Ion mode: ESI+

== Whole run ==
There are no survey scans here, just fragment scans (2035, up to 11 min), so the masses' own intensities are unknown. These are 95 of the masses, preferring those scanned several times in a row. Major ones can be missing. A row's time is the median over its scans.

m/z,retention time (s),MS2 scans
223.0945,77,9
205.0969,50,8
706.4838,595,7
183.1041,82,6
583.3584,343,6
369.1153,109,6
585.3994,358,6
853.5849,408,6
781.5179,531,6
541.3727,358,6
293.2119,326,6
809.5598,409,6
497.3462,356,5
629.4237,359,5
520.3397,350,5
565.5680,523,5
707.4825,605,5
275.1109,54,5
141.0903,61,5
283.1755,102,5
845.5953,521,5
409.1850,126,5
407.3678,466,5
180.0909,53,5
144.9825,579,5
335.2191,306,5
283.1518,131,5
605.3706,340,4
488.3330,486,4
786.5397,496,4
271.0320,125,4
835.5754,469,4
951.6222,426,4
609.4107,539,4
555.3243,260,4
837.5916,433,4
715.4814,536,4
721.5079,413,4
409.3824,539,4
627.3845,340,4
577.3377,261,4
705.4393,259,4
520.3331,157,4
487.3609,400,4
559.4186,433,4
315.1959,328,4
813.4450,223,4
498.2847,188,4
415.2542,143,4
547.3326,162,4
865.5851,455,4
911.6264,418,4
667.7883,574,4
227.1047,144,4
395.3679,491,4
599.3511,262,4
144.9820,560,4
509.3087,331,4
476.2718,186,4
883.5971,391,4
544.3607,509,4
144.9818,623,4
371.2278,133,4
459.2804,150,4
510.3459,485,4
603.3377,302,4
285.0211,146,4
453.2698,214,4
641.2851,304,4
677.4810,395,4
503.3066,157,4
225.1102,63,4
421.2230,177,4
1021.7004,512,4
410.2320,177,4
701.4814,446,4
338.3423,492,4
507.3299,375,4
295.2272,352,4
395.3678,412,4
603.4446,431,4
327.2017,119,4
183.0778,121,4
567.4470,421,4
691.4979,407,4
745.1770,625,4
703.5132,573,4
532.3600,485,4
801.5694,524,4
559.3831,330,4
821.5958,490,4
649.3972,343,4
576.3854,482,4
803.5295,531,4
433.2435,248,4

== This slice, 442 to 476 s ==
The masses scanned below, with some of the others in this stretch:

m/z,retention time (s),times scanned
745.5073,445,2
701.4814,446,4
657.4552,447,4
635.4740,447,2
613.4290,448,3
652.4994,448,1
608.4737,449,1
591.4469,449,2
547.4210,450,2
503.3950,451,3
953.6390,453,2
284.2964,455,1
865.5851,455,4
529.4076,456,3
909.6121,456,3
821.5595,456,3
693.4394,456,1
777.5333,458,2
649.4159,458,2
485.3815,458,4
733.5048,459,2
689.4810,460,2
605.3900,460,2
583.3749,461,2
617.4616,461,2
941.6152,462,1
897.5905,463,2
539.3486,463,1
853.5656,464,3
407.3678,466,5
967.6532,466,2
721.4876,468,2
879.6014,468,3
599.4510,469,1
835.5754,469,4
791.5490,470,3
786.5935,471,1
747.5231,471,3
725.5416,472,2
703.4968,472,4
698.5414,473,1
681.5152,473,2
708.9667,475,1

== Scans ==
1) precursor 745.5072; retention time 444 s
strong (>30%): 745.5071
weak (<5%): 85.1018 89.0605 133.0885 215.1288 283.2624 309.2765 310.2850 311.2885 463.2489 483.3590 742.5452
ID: Best ion formula, uncertain: C38H74NaO12+. Confidence 0.63.
Possible structures for C38H74O12 [M+Na]+ (probability):
- CCCCCCCCC=CCCCCCCCC(=O)OCCOCCOCCOCCOCCOCCOCCOCCOCCOCCO (in silico) (0.22)
- something else (0.78)
Assigned peaks:
- m/z 85.1018 C6H13+
- m/z 89.0605 C4H9O2+
- m/z 283.2624 C18H35O2+
- m/z 309.2765 C18H38NaO2+
- m/z 463.2489 C20H40NaO10+
- m/z 745.5071 C38H74NaO12+ precursor

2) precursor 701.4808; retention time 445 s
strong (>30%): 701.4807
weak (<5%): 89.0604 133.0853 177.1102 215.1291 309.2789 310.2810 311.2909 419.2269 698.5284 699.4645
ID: [M+Na]+ of C36H70O11; a weak lead is CCCCCCCCC=CCCCCCCCC(=O)OCCOCCOCCOCCOCCOCCOCCOCCOCCO or something close to it. Confidence 0.53.
Assigned peaks:
- m/z 89.0604 C4H9O2+
- m/z 309.2789 C20H37O2+
- m/z 419.2269 C20H35O9+
- m/z 701.4807 C36H70NaO11+ precursor

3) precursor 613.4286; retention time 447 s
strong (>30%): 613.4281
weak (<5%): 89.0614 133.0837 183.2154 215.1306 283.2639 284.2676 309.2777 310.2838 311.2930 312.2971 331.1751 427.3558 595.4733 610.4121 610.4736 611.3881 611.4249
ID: Ion C32H62NaO9+, likely [M+Na]+ of C32H62O9; structure open.

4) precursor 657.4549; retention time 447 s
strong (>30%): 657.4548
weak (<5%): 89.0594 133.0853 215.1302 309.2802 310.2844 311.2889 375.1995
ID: Ion formula C34H66NaO10+; adduct and structure open. A better scan would help confirm this.

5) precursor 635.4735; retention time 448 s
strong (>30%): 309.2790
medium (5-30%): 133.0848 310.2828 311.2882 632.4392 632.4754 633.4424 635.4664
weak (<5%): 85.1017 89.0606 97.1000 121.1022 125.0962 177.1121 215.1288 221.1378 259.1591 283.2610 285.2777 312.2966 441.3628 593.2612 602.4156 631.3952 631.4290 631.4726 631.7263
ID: [M+H]+ of C34H66O10; a weak lead is CCCCCCCCC=CCCCCCCCC(=O)OCCOCCOCCOCCOCCOCCOCCOCCO or something close to it. Confidence 0.60. Likely class: Fatty Acyls. A better scan would help confirm this.
Assigned peaks:
- m/z 309.2790 C20H37O2+
- m/z 635.4664 C34H67O10+ precursor

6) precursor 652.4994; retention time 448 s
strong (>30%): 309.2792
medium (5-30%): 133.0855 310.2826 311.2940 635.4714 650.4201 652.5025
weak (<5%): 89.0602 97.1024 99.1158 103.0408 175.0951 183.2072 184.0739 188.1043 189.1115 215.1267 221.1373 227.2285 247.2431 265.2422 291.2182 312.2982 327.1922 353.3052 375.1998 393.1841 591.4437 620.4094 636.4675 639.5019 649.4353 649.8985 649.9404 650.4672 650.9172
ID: Appears at about the same time as scan 5, and together they fit one molecule, C34H66O10, as [M+H]+ there and [M+NH4]+ here. [M+NH4]+ of C34H66O10; a weak lead is CCCCCCCCC=CCCCCCCCC(=O)OCCOCCOCCOCCOCCOCCOCCOCCO or something close to it. Confidence 0.56. Likely class: Fatty Acyls.
Assigned peaks:
- m/z 215.1267 C11H19O4+
- m/z 309.2792 C20H37O2+
- m/z 311.2940 C20H39O2+
- m/z 635.4714 C34H67O10+ (NH3 lost)
- m/z 652.5025 C34H70NO10+ precursor

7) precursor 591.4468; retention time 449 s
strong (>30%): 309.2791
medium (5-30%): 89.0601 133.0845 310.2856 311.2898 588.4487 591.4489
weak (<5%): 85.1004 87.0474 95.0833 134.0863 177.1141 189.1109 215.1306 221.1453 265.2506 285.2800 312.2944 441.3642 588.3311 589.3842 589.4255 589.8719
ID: Appears at about the same time as scan 3, and together they fit one molecule, C32H62O9, as [M+Na]+ there and [M+H]+ here. The ion is then C32H63O9+.
Possible structures for C32H62O9 [M+H]+ (probability):
- CCCCCCCCC=CCCCCCCCC(=O)OCCOCCOCCOCCOCCOCCOCCO (in silico) (0.18)
- something else (0.82)
Assigned peaks:
- m/z 309.2791 C20H37O2+
- m/z 591.4489 C32H63O9+ precursor

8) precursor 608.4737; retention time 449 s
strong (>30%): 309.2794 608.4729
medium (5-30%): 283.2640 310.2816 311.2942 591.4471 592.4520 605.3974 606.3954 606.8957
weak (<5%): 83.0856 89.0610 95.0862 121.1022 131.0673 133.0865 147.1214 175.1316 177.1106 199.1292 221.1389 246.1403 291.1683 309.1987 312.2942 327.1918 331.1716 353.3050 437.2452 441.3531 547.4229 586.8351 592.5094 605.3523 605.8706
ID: Comes out with scan 3, and together they fit one molecule, C32H62O9, as [M+Na]+ there and [M+NH4]+ here. So this ion is probably C32H66NO9+.
Assigned peaks:
- m/z 309.2794 C20H37O2+
- m/z 311.2942 C20H39O2+
- m/z 591.4471 C32H63O9+ (NH3 lost)
- m/z 608.4729 C32H66NO9+ precursor

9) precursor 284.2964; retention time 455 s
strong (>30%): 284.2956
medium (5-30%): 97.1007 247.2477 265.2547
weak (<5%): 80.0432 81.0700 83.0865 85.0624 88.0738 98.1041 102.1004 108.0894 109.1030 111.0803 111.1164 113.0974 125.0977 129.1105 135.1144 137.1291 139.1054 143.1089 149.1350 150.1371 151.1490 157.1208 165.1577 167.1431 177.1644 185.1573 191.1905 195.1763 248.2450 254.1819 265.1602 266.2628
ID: Low-mass fragments fit 81.0700 C6H9+.

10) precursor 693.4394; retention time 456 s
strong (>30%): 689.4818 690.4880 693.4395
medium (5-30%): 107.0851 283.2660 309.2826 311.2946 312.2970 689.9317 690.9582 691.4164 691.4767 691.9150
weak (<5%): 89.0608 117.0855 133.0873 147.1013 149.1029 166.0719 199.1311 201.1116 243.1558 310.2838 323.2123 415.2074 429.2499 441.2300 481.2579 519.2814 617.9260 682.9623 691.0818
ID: Low-mass fragments fit 147.1013 C7H15O3+, 107.0851 C8H11+.

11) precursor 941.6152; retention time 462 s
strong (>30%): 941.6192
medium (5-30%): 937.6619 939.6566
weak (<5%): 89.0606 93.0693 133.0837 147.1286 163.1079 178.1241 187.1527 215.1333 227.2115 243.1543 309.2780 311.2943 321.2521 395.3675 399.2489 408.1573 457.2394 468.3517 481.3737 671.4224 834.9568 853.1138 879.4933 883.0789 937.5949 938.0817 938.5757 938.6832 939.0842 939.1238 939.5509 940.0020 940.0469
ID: Best ion formula, uncertain: C46H94KO16+. Another ion of the same compound would help confirm this.

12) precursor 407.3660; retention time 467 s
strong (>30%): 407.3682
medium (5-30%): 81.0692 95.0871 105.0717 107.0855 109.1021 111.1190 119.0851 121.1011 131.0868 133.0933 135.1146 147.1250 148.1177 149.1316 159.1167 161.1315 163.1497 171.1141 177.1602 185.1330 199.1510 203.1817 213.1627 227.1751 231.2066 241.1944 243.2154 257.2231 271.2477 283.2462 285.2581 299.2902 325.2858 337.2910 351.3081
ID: Best ion formula, uncertain: C30H47+. A better scan would help confirm this.

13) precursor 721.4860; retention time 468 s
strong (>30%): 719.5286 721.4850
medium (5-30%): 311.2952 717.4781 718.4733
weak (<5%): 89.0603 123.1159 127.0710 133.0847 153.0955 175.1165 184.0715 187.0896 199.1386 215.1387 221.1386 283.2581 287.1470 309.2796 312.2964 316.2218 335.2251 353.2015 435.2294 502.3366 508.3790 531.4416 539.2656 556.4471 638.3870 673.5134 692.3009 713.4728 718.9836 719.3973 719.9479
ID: Best ion formula, uncertain: C39H70NaO10+. The call may need more than this one scan.

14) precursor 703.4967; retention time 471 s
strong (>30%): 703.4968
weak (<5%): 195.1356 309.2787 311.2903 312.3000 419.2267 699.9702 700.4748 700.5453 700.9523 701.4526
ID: Best ion formula, uncertain: C36H72NaO11+. A better scan would help confirm this.

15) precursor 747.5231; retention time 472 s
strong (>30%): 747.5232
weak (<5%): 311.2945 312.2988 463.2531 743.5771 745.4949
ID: Best ion formula, uncertain: C38H76NaO12+.

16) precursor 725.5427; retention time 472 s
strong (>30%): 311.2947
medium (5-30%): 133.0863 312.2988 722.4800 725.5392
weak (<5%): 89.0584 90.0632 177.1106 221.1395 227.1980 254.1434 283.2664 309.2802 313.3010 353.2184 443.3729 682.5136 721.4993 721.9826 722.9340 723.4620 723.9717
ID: Best ion formula, uncertain: C38H77O12+. Another ion of the same compound would help confirm this. Confidence 0.73.
Assigned peaks:
- m/z 311.2947 C20H39O2+
- m/z 725.5392 C38H77O12+ precursor

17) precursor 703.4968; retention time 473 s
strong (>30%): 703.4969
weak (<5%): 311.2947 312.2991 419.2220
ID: Best ion formula, uncertain: C36H72NaO11+. A better scan would help confirm this.

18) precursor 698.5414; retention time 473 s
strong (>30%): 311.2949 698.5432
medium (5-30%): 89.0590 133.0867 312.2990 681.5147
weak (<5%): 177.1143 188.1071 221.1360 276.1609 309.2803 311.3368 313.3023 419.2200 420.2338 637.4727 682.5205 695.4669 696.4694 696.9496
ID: [M+NH4]+ of C36H72O11; a weak lead is CCCCCCCCCCCCCCCCCC(=O)OCCOCCOCCOCCOCCOCCOCCOCCOCCO or something close to it. Confidence 0.70.
Assigned peaks:
- m/z 89.0590 C4H9O2+
- m/z 311.2949 C20H39O2+
- m/z 681.5147 C36H73O11+ (NH3 lost)
- m/z 698.5432 C36H76NO11+ precursor

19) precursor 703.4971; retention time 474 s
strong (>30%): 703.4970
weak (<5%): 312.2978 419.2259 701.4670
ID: Elutes with scan 18, and together they fit one molecule, C36H72O11, as [M+NH4]+ there and [M+Na]+ here. That would make the ion C36H72NaO11+.

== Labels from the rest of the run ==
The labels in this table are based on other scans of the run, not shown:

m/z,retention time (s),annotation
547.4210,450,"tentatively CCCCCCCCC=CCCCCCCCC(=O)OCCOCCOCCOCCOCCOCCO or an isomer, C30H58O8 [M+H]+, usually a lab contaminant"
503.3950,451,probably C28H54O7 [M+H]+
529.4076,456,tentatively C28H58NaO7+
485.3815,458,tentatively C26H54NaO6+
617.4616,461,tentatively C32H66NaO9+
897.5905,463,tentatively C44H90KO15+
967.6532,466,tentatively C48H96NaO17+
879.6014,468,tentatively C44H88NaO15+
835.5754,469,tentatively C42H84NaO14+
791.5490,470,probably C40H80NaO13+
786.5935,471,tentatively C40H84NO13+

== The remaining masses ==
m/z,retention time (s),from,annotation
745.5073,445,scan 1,tentatively C38H74NaO12+
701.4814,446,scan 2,"tentatively CCCCCCCCC=CCCCCCCCC(=O)OCCOCCOCCOCCOCCOCCOCCOCCOCCO or an isomer, C36H70O11 [M+Na]+, usually a lab contaminant"
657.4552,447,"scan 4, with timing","probably [M+Na]+ of the molecule that gives 635.4740 (C34H66O10), usually a lab contaminant"
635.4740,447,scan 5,"tentatively CCCCCCCCC=CCCCCCCCC(=O)OCCOCCOCCOCCOCCOCCOCCOCCO or an isomer, C34H66O10 [M+H]+, usually a lab contaminant"
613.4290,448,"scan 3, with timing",probably [M+Na]+ of the molecule that gives 591.4469 (C32H62O9)
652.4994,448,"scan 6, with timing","probably [M+NH4]+ of the molecule that gives 635.4740 (C34H66O10), usually a lab contaminant"
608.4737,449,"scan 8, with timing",probably [M+NH4]+ of the molecule that gives 591.4469 (C32H62O9)
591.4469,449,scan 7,probably C32H62O9 [M+H]+
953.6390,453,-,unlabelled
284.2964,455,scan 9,unlabelled
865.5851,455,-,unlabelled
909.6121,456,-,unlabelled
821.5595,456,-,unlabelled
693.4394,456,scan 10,unlabelled
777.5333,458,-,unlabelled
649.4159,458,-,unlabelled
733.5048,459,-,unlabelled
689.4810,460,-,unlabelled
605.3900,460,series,"likely a PEG-type polymer or detergent, in a series 44.026 Da apart in neutral mass"
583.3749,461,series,"likely a PEG-type polymer or detergent, in a series 44.026 Da apart in neutral mass"
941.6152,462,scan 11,tentatively C46H94KO16+
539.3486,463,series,"likely a PEG-type polymer or detergent, in a series 44.026 Da apart in neutral mass"
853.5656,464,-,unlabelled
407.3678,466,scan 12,tentatively C30H47+
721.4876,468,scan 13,tentatively C39H70NaO10+
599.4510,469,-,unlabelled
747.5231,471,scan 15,tentatively C38H76NaO12+
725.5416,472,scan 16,tentatively C38H77O12+
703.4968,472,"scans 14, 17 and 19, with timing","probably [M+Na]+ of the molecule that gives 698.5414 (C36H72O11), usually a lab contaminant"
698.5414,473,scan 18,"tentatively CCCCCCCCCCCCCCCCCC(=O)OCCOCCOCCOCCOCCOCCOCCOCCOCCO or an isomer, C36H72O11 [M+NH4]+, usually a lab contaminant"
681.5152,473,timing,"probably [M+H]+ of the molecule that gives 698.5414 (C36H72O11), usually a lab contaminant"
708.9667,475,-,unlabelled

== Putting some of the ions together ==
- At 447 s, 3 masses probably come from one molecule, tentatively CCCCCCCCC=CCCCCCCCC(=O)OCCOCCOCCOCCOCCOCCOCCOCCO or an isomer (C34H66O10), usually a lab contaminant: 635.4740 [M+H]+, 657.4552 [M+Na]+ and 652.4994 [M+NH4]+.
- At 449 s, 3 masses probably come from one molecule, C32H62O9: 591.4469 [M+H]+, 613.4290 [M+Na]+ and 608.4737 [M+NH4]+.
- At 473 s, 3 masses probably come from one molecule, tentatively CCCCCCCCCCCCCCCCCC(=O)OCCOCCOCCOCCOCCOCCOCCOCCOCCO or an isomer (C36H72O11), usually a lab contaminant: 698.5414 [M+NH4]+, 681.5152 [M+H]+ and 703.4968 [M+Na]+.